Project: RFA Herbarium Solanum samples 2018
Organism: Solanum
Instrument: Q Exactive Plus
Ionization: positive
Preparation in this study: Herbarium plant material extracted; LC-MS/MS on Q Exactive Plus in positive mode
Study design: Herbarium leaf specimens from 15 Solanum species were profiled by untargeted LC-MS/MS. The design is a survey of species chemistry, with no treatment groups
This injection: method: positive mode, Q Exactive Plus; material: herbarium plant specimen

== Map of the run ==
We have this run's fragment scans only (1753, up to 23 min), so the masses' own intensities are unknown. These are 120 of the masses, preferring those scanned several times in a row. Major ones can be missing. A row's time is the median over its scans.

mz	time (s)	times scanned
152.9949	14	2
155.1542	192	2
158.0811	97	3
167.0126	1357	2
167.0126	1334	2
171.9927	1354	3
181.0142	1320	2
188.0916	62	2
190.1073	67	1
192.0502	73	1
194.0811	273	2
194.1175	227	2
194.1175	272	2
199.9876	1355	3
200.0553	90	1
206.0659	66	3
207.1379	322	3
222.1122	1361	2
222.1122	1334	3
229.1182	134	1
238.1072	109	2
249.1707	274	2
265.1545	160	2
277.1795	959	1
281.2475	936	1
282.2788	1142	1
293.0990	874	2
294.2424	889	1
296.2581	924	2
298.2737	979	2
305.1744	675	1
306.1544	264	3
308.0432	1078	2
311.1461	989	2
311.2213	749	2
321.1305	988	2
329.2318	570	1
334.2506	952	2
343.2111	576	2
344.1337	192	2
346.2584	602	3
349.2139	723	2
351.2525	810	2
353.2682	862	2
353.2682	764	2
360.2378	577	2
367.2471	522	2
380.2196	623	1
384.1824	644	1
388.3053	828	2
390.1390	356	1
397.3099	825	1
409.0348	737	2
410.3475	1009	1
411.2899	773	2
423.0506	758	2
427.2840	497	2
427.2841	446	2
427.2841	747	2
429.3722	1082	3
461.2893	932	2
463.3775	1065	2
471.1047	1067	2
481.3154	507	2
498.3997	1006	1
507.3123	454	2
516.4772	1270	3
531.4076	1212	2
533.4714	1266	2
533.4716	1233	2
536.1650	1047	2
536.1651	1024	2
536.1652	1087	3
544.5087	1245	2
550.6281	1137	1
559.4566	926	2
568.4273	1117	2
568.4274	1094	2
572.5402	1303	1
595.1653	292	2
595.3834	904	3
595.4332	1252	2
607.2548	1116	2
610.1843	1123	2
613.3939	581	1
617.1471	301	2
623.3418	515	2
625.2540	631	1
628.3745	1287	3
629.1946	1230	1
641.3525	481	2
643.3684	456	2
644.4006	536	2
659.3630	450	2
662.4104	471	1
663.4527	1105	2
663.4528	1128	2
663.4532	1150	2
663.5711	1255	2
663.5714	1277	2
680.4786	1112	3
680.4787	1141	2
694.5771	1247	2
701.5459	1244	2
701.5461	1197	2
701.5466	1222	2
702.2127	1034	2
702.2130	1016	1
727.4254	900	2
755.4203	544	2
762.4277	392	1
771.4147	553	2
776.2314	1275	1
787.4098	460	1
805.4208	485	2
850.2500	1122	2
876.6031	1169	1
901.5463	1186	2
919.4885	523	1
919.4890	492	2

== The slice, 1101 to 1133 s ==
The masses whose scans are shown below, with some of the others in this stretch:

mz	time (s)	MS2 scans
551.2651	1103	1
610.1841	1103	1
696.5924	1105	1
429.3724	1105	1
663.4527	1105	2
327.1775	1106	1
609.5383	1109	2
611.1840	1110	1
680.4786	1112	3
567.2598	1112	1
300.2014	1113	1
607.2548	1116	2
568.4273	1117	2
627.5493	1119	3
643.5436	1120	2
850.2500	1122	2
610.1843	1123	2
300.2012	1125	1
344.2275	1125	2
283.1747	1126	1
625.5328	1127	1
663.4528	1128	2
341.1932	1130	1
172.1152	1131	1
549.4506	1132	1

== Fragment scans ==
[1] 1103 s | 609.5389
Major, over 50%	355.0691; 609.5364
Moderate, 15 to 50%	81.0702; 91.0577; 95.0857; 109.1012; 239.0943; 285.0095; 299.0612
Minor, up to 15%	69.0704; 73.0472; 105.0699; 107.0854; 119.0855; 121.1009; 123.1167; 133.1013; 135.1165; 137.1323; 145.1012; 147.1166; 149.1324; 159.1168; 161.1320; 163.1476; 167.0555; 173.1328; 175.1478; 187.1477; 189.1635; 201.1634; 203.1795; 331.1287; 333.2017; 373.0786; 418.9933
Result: Fragments with one fitting formula: 173.1328 C13H17+, 163.1476 C12H19+, 161.1320 C12H17+, 159.1168 C12H15+, 149.1324 C11H17+, 147.1166 C11H15+, 145.1012 C11H13+, 137.1323 C10H17+, 135.1165 C10H15+, 133.1013 C10H13+, 123.1167 C9H15+, 121.1009 C9H13+, 119.0855 C9H11+, 109.1012 C8H13+, 107.0854 C8H11+, 105.0699 C8H9+, 95.0857 C7H11+, 81.0702 C6H9+.

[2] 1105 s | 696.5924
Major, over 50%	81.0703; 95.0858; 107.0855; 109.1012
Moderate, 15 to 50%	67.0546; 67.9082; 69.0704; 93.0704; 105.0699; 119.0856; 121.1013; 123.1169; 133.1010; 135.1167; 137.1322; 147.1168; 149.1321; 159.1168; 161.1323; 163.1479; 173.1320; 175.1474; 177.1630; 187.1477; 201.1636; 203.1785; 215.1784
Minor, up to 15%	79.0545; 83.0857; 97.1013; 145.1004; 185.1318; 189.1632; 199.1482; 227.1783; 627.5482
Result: Ranked ion formulas (unconfirmed): C45H78NO4+ 0.86. The first would be C45H74O4 as [M+NH4]+. If C45H78NO4+: fragment formulas: 227.1783 C17H23+, 215.1784 C16H23+, 203.1785 C15H23+, 201.1636 C15H21+, 199.1482 C15H19+, 189.1632 C14H21+, 187.1477 C14H19+, 185.1318 C14H17+, 177.1630 C13H21+, 175.1474 C13H19+, 173.1320 C13H17+, 163.1479 C12H19+, 161.1323 C12H17+, 159.1168 C12H15+, 149.1321 C11H17+, 147.1168 C11H15+, 145.1004 C11H13+, 137.1322 C10H17+, 135.1167 C10H15+, 133.1010 C10H13+, 123.1169 C9H15+, 121.1013 C9H13+, 119.0856 C9H11+, 109.1012 C8H13+, 107.0855 C8H11+, 105.0699 C8H9+, 97.1013 C7H13+, 95.0858 C7H11+, 93.0704 C7H9+, 83.0857 C6H11+, 81.0703 C6H9+, 79.0545 C6H7+, 69.0704 C5H9+, 67.0546 C5H7+.

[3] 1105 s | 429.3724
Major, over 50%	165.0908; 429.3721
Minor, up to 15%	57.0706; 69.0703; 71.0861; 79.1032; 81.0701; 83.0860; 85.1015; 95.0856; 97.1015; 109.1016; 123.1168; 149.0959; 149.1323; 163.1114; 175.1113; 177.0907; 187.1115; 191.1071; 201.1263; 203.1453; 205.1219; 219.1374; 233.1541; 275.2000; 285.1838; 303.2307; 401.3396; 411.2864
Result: Composition C29H49O2+; not identified further. Class: Prenol lipids.
Peak formulas, by exact mass:
  429.3721 C29H49O2+ (precursor)
  233.1541 C15H21O2+ (loss of C14H28)
  219.1374 C14H19O2+
  205.1219 C13H17O2+
  191.1071 C12H15O2+
  177.0907 C11H13O2+
  175.1113 C12H15O+
  165.0908 C10H13O2+
  163.1114 C11H15O+
  149.0959 C10H13O+
  109.1016 C8H13+
  97.1015 C7H13+
  95.0856 C7H11+
  85.1015 C6H13+
  81.0701 C6H9+
  71.0861 C5H11+
  69.0703 C5H9+
  57.0706 C4H9+
Structure candidates, most likely first:
  0.12 Cc1c(C)c2c(c(C)c1O)C=CC(C)(CCCC(C)CCCC(C)CCCC(C)C)O2 as [M+H]+
  0.09 Tocopherylquinone, CC1=C(C)C(=O)C(CCC(C)(O)CCCC(C)CCCC(C)CCCC(C)C)=C(C)C1=O as [M+H-H2O]+
  0.04 Cc1c(C)c2c(c(C)c1O)CCC(C)(CCCC(C)CCCC(C)CCCC(C)(C)O)O2 as [M+H-H2O]+
  0.03 13-hydroxy-alpha-tocopherol, Cc1c(C)c2c(c(C)c1O)CCC(C)(CCCC(C)CCCC(C)CCCC(C)CO)O2 as [M+H-H2O]+
  0.72 other

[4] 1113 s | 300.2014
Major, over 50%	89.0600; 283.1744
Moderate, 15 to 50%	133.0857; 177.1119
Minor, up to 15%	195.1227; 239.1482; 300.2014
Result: [M+NH4]+ of C12H26O7: Hexaethylene glycol, OCCOCCOCCOCCOCCOCCO. Class: Organooxygen compounds.
Peak formulas, by exact mass:
  300.2014 C12H30NO7+ (precursor)
  283.1744 C12H27O7+ (loss of NH3)
  133.0857 C6H13O3+ (*CCOCCOCCO)
  89.0600 C4H9O2+ (*CCOCCO)
Structure candidates for C12H26O7 [M+NH4]+, most likely first:
  0.94 Hexaethylene glycol, OCCOCCOCCOCCOCCOCCO
  0.06 other

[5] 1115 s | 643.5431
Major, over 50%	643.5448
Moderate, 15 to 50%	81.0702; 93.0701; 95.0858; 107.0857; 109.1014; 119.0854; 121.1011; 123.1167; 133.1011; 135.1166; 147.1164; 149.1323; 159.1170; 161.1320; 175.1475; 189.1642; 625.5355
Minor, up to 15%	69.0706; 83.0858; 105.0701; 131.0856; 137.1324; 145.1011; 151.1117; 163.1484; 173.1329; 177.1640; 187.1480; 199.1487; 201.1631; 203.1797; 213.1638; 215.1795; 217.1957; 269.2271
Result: Ranked ion formulas (unconfirmed): C45H71O2+ 0.90. If C45H71O2+: assigned product ions: 625.5355 C45H69O+, 269.2271 C20H29+, 217.1957 C16H25+, 215.1795 C16H23+, 213.1638 C16H21+, 203.1797 C15H23+, 201.1631 C15H21+, 199.1487 C15H19+, 189.1642 C14H21+, 187.1480 C14H19+, 177.1640 C13H21+, 175.1475 C13H19+, 173.1329 C13H17+, 163.1484 C12H19+, 161.1320 C12H17+, 159.1170 C12H15+, 151.1117 C10H15O+, 149.1323 C11H17+, 147.1164 C11H15+, 145.1011 C11H13+, 137.1324 C10H17+, 135.1166 C10H15+, 133.1011 C10H13+, 131.0856 C10H11+, 123.1167 C9H15+, 121.1011 C9H13+, 119.0854 C9H11+, 109.1014 C8H13+, 107.0857 C8H11+, 105.0701 C8H9+, 95.0858 C7H11+, 93.0701 C7H9+, 83.0858 C6H11+, 81.0702 C6H9+, 69.0706 C5H9+.

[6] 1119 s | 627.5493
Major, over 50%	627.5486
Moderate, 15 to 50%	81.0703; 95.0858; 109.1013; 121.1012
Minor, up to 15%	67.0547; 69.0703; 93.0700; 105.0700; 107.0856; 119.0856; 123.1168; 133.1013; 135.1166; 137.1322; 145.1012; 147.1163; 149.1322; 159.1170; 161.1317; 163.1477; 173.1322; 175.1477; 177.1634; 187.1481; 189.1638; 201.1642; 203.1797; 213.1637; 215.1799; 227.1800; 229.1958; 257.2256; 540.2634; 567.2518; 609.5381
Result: Precursor ion composition C45H71O+; no structure assigned.
Peak formulas, by exact mass:
  627.5486 C45H71O+ (precursor)
  609.5381 C45H69+ (loss of H2O)
  257.2256 C19H29+
  229.1958 C17H25+
  227.1800 C17H23+
  215.1799 C16H23+
  213.1637 C16H21+
  203.1797 C15H23+
  201.1642 C15H21+
  189.1638 C14H21+
  187.1481 C14H19+
  177.1634 C13H21+
  175.1477 C13H19+
  173.1322 C13H17+
  163.1477 C12H19+
  161.1317 C12H17+
  159.1170 C12H15+
  149.1322 C11H17+
  147.1163 C11H15+
  145.1012 C11H13+
  137.1322 C10H17+
  135.1166 C10H15+
  133.1013 C10H13+
  123.1168 C9H15+
  121.1012 C9H13+
  119.0856 C9H11+
  109.1013 C8H13+
  107.0856 C8H11+
  105.0700 C8H9+
  95.0858 C7H11+
  93.0700 C7H9+
  81.0703 C6H9+
  69.0703 C5H9+
  67.0547 C5H7+

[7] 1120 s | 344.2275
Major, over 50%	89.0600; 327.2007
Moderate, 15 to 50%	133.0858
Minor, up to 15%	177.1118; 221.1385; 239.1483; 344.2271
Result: [M+NH4]+ of C14H30O8: heptaethylene glycol, OCCOCCOCCOCCOCCOCCOCCO. Class: Organooxygen compounds.
Peak formulas, by exact mass:
  344.2271 C14H34NO8+ (precursor)
  327.2007 C14H31O8+ (loss of NH3)
  177.1118 C8H17O4+ (*CCOCCOCCOCCO)
  133.0858 C6H13O3+ (*CCOCCOCCO)
  89.0600 C4H9O2+ (*CCOCCO)
Structure candidates for C14H30O8 [M+NH4]+, most likely first:
  0.94 heptaethylene glycol, OCCOCCOCCOCCOCCOCCOCCO
  0.06 other

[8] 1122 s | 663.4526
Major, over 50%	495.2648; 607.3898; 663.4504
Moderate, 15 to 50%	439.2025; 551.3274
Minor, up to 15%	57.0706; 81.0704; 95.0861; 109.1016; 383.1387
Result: C42H63O4P, seen as [M+H]+. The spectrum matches Tris(2,4-di-tert-butylphenyl)phosphate, CC(C)(C)c1ccc(OP(=O)(Oc2ccc(C(C)(C)C)cc2C(C)(C)C)Oc2ccc(C(C)(C)C)cc2C(C)(C)C)c(C(C)(C)C)c1 (MSI level 2). Regioisomers cannot be ruled out by MS2.
Peak formulas, by exact mass:
  663.4504 C42H64O4P+ (precursor)
  607.3898 C38H56O4P+ (loss of C4H8)
  551.3274 C34H48O4P+ (loss of C8H16)
  495.2648 C30H40O4P+ (loss of C12H24)
  439.2025 C26H32O4P+

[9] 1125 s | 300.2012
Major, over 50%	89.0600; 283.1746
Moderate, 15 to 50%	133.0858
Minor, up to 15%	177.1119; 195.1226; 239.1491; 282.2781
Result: [M+NH4]+ of C12H26O7: Hexaethylene glycol, OCCOCCOCCOCCOCCOCCO. Class: Organooxygen compounds.
Peak formulas, by exact mass:
  283.1746 C12H27O7+ (loss of NH3)
  133.0858 C6H13O3+ (*CCOCCOCCO)
  89.0600 C4H9O2+ (*CCOCCO)
Structure candidates for C12H26O7 [M+NH4]+, most likely first:
  0.94 Hexaethylene glycol, OCCOCCOCCOCCOCCOCCO
  0.06 other

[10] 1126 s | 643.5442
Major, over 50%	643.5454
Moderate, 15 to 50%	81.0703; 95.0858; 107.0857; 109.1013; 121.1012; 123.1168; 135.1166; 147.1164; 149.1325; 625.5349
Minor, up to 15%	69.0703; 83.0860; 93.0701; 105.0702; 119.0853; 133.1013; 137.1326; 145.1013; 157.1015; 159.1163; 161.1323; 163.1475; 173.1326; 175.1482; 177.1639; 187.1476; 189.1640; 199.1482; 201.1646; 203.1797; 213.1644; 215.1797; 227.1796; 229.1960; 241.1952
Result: Level 4: C45H71O2+.
Peak formulas, by exact mass:
  643.5454 C45H71O2+ (precursor)
  625.5349 C45H69O+ (loss of H2O)
  241.1952 C18H25+
  227.1796 C17H23+
  215.1797 C16H23+
  213.1644 C16H21+
  203.1797 C15H23+
  201.1646 C15H21+
  199.1482 C15H19+
  189.1640 C14H21+
  187.1476 C14H19+
  177.1639 C13H21+
  175.1482 C13H19+
  173.1326 C13H17+
  163.1475 C12H19+
  161.1323 C12H17+
  159.1163 C12H15+
  157.1015 C12H13+
  149.1325 C11H17+
  147.1164 C11H15+
  145.1013 C11H13+
  137.1326 C10H17+
  135.1166 C10H15+
  133.1013 C10H13+
  123.1168 C9H15+
  121.1012 C9H13+
  119.0853 C9H11+
  109.1013 C8H13+
  107.0857 C8H11+
  105.0702 C8H9+
  95.0858 C7H11+
  93.0701 C7H9+
  83.0860 C6H11+
  81.0703 C6H9+
  69.0703 C5H9+

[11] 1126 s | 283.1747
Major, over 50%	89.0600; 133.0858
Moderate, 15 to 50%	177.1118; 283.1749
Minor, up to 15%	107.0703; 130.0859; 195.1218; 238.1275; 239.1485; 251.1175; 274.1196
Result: [M+H]+ of Hexaethylene glycol (C12H26O7); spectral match. OCCOCCOCCOCCOCCOCCO Stereochemistry is not determined.
Peak formulas, by exact mass:
  283.1749 C12H27O7+ (precursor)
  239.1485 C10H23O6+ (loss of C2H4O)
  195.1218 C8H19O5+ (*OCCOCCOCCOCCO)
  177.1118 C8H17O4+ (*CCOCCOCCOCCO)
  133.0858 C6H13O3+ (*CCOCCOCCO)
  89.0600 C4H9O2+ (*CCOCCO)

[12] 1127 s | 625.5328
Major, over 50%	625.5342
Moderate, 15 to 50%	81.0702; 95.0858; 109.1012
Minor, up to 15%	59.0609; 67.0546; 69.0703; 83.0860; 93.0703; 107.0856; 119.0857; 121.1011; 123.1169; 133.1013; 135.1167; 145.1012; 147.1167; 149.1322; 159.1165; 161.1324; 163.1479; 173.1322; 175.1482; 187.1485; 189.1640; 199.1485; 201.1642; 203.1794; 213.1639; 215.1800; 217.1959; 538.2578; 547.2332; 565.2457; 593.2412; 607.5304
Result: Ion formula probably C45H69O+.
Peak formulas, by exact mass:
  625.5342 C45H69O+ (precursor)
  217.1959 C16H25+
  215.1800 C16H23+
  213.1639 C16H21+
  203.1794 C15H23+
  201.1642 C15H21+
  199.1485 C15H19+
  189.1640 C14H21+
  187.1485 C14H19+
  175.1482 C13H19+
  173.1322 C13H17+
  163.1479 C12H19+
  161.1324 C12H17+
  159.1165 C12H15+
  149.1322 C11H17+
  147.1167 C11H15+
  145.1012 C11H13+
  135.1167 C10H15+
  133.1013 C10H13+
  123.1169 C9H15+
  121.1011 C9H13+
  119.0857 C9H11+
  109.1012 C8H13+
  107.0856 C8H11+
  95.0858 C7H11+
  93.0703 C7H9+
  83.0860 C6H11+
  81.0702 C6H9+
  69.0703 C5H9+
  67.0546 C5H7+

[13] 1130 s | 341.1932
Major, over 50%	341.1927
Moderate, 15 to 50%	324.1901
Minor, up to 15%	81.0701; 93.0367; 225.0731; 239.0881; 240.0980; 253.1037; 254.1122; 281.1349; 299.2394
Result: Ranked ion formulas (unconfirmed): C22H29OS+ 0.36; C16H30NaO6+ 0.23.

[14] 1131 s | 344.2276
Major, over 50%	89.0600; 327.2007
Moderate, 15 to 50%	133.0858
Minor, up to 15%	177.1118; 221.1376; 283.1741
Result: [M+NH4]+ of C14H30O8: heptaethylene glycol, OCCOCCOCCOCCOCCOCCOCCO. Class: Organooxygen compounds.
Peak formulas, by exact mass:
  327.2007 C14H31O8+ (loss of NH3)
  177.1118 C8H17O4+ (*CCOCCOCCOCCO)
  133.0858 C6H13O3+ (*CCOCCOCCO)
  89.0600 C4H9O2+ (*CCOCCO)
Structure candidates for C14H30O8 [M+NH4]+, most likely first:
  0.95 heptaethylene glycol, OCCOCCOCCOCCOCCOCCOCCO
  0.05 other

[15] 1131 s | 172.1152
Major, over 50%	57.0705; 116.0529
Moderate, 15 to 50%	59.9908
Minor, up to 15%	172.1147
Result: C9H18NS+; most likely C9H17NS as [M+H]+. No structure assigned.
Peak formulas, by exact mass:
  172.1147 C9H18NS+ (precursor)
  116.0529 C5H10NS+ (loss of C4H8)
  59.9908 CH2NS+ (loss of C8H16)
  57.0705 C4H9+ (loss of C5H9NS)
Structure candidates for C9H17NS [M+H]+, most likely first:
  0.14 1-isothiocyanato-2,4,4-trimethylpentane, CC(CN=C=S)CC(C)(C)C
  0.07 CC(C)CCCCCN=C=S (in silico)
  0.05 1-isothiocyanatooctane, CCCCCCCCN=C=S
  0.74 other

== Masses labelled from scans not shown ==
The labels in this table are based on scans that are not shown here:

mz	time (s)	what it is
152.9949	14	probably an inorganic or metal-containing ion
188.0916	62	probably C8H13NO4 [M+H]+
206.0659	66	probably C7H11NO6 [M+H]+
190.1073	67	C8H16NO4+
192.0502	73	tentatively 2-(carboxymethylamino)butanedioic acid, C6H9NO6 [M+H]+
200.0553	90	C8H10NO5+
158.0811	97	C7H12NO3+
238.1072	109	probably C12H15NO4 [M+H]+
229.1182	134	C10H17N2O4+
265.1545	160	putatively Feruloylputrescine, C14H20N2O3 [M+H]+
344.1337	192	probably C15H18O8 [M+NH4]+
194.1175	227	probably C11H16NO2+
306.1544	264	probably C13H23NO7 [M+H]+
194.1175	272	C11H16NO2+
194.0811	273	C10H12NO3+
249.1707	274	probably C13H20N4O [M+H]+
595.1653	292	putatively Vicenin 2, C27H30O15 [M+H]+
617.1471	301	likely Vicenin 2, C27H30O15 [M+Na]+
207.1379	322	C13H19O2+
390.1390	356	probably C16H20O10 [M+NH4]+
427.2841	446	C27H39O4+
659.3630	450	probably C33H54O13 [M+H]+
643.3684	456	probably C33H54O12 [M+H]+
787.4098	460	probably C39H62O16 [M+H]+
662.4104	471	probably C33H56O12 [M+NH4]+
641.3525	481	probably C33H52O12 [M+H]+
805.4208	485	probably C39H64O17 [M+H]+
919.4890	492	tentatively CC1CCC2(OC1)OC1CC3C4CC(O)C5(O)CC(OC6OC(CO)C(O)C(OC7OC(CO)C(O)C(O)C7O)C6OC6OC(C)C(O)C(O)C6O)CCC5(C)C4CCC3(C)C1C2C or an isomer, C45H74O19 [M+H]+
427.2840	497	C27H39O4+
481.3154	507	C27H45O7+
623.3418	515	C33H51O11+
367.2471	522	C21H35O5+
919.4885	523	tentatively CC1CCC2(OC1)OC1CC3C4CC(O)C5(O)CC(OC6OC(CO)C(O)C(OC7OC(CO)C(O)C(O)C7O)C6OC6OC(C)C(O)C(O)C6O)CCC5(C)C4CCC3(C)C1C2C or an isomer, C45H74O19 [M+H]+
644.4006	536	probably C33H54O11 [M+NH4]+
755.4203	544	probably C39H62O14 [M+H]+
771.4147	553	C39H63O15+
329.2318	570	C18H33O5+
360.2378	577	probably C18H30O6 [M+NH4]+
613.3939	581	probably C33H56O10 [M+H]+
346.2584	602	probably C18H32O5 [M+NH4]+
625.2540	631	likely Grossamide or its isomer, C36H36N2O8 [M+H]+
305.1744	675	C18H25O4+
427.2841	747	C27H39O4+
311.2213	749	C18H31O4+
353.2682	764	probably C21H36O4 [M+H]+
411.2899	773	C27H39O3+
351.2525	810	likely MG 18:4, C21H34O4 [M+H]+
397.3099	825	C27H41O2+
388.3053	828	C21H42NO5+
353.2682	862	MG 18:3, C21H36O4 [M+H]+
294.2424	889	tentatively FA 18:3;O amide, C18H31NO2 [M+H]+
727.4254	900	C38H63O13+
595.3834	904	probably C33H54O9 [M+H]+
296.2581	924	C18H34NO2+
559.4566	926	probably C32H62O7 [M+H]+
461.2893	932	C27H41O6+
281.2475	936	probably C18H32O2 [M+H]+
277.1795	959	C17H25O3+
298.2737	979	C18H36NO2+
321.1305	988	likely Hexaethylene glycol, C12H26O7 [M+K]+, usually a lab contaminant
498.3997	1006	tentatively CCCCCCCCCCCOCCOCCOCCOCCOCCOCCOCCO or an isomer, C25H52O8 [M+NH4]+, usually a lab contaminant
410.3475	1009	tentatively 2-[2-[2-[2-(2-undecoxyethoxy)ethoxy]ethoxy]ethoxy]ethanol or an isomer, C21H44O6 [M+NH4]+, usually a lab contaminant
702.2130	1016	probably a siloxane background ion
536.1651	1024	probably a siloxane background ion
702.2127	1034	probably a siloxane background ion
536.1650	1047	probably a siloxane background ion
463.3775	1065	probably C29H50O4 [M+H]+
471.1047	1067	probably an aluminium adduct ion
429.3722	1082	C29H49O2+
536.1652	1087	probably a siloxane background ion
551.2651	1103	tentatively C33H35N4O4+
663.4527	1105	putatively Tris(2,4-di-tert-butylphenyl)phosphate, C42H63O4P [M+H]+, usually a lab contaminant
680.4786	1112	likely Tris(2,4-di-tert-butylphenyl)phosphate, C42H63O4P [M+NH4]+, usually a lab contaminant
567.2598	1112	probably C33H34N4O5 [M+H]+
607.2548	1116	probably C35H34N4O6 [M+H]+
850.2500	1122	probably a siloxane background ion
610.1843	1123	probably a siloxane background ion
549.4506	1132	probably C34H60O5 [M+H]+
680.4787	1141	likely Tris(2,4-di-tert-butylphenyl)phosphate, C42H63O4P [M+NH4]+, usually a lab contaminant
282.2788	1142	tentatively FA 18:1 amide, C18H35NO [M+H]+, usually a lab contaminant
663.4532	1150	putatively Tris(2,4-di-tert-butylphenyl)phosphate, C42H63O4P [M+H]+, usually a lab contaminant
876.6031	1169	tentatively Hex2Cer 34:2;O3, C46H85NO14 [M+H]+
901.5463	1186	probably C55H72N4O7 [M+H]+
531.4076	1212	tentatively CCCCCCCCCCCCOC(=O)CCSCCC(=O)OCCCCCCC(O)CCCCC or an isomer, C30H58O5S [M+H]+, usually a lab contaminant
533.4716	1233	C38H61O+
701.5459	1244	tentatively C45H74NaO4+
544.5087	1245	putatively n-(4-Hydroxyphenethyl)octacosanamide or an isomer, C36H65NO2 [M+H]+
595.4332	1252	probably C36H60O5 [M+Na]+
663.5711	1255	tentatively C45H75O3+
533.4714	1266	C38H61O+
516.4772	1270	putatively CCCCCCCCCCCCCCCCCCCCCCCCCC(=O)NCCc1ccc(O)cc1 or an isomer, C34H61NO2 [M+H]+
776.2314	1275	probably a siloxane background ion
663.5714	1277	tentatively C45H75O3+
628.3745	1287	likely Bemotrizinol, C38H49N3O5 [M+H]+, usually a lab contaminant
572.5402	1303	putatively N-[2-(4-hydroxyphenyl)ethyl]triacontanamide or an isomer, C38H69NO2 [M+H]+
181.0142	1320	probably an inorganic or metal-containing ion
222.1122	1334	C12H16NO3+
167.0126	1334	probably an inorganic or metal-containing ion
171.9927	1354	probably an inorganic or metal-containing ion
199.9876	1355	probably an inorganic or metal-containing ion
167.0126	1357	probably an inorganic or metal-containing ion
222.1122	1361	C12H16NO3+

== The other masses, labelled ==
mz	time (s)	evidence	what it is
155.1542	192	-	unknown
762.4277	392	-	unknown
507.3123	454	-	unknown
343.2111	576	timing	probably [M+H]+ of the molecule that gives 360.2378 (C18H30O6)
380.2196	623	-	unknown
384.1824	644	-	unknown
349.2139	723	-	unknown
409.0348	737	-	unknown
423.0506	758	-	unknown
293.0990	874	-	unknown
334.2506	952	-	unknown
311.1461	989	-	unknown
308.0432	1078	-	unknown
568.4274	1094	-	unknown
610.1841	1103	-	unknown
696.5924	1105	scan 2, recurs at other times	unknown (perhaps background, or a peak's tail)
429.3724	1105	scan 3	C29H49O2+
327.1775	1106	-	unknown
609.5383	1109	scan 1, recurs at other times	unknown (perhaps background, or a peak's tail)
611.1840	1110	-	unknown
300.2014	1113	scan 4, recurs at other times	Hexaethylene glycol, C12H26O7 [M+NH4]+, usually a lab contaminant (perhaps background, or a peak's tail)
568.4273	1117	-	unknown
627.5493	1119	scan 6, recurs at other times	C45H71O+ (perhaps background, or a peak's tail)
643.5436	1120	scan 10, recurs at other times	C45H71O2+ (perhaps background, or a peak's tail)
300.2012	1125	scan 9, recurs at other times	Hexaethylene glycol, C12H26O7 [M+NH4]+, usually a lab contaminant (perhaps background, or a peak's tail)
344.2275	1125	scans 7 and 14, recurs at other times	heptaethylene glycol, C14H30O8 [M+NH4]+, usually a lab contaminant (perhaps background, or a peak's tail)
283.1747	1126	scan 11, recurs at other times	putatively Hexaethylene glycol, C12H26O7 [M+H]+, usually a lab contaminant (perhaps background, or a peak's tail)
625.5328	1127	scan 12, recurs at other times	tentatively C45H69O+ (perhaps background, or a peak's tail)
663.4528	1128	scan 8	putatively Tris(2,4-di-tert-butylphenyl)phosphate, C42H63O4P [M+H]+, usually a lab contaminant
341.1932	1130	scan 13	unknown
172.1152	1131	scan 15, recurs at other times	probably C9H17NS [M+H]+ (perhaps background, or a peak's tail)
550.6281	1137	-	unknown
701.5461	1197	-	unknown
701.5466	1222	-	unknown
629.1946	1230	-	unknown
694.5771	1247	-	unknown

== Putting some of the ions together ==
- At 577 s, 2 masses probably come from one molecule, C18H30O6: 360.2378 [M+NH4]+ and 343.2111 [M+H]+.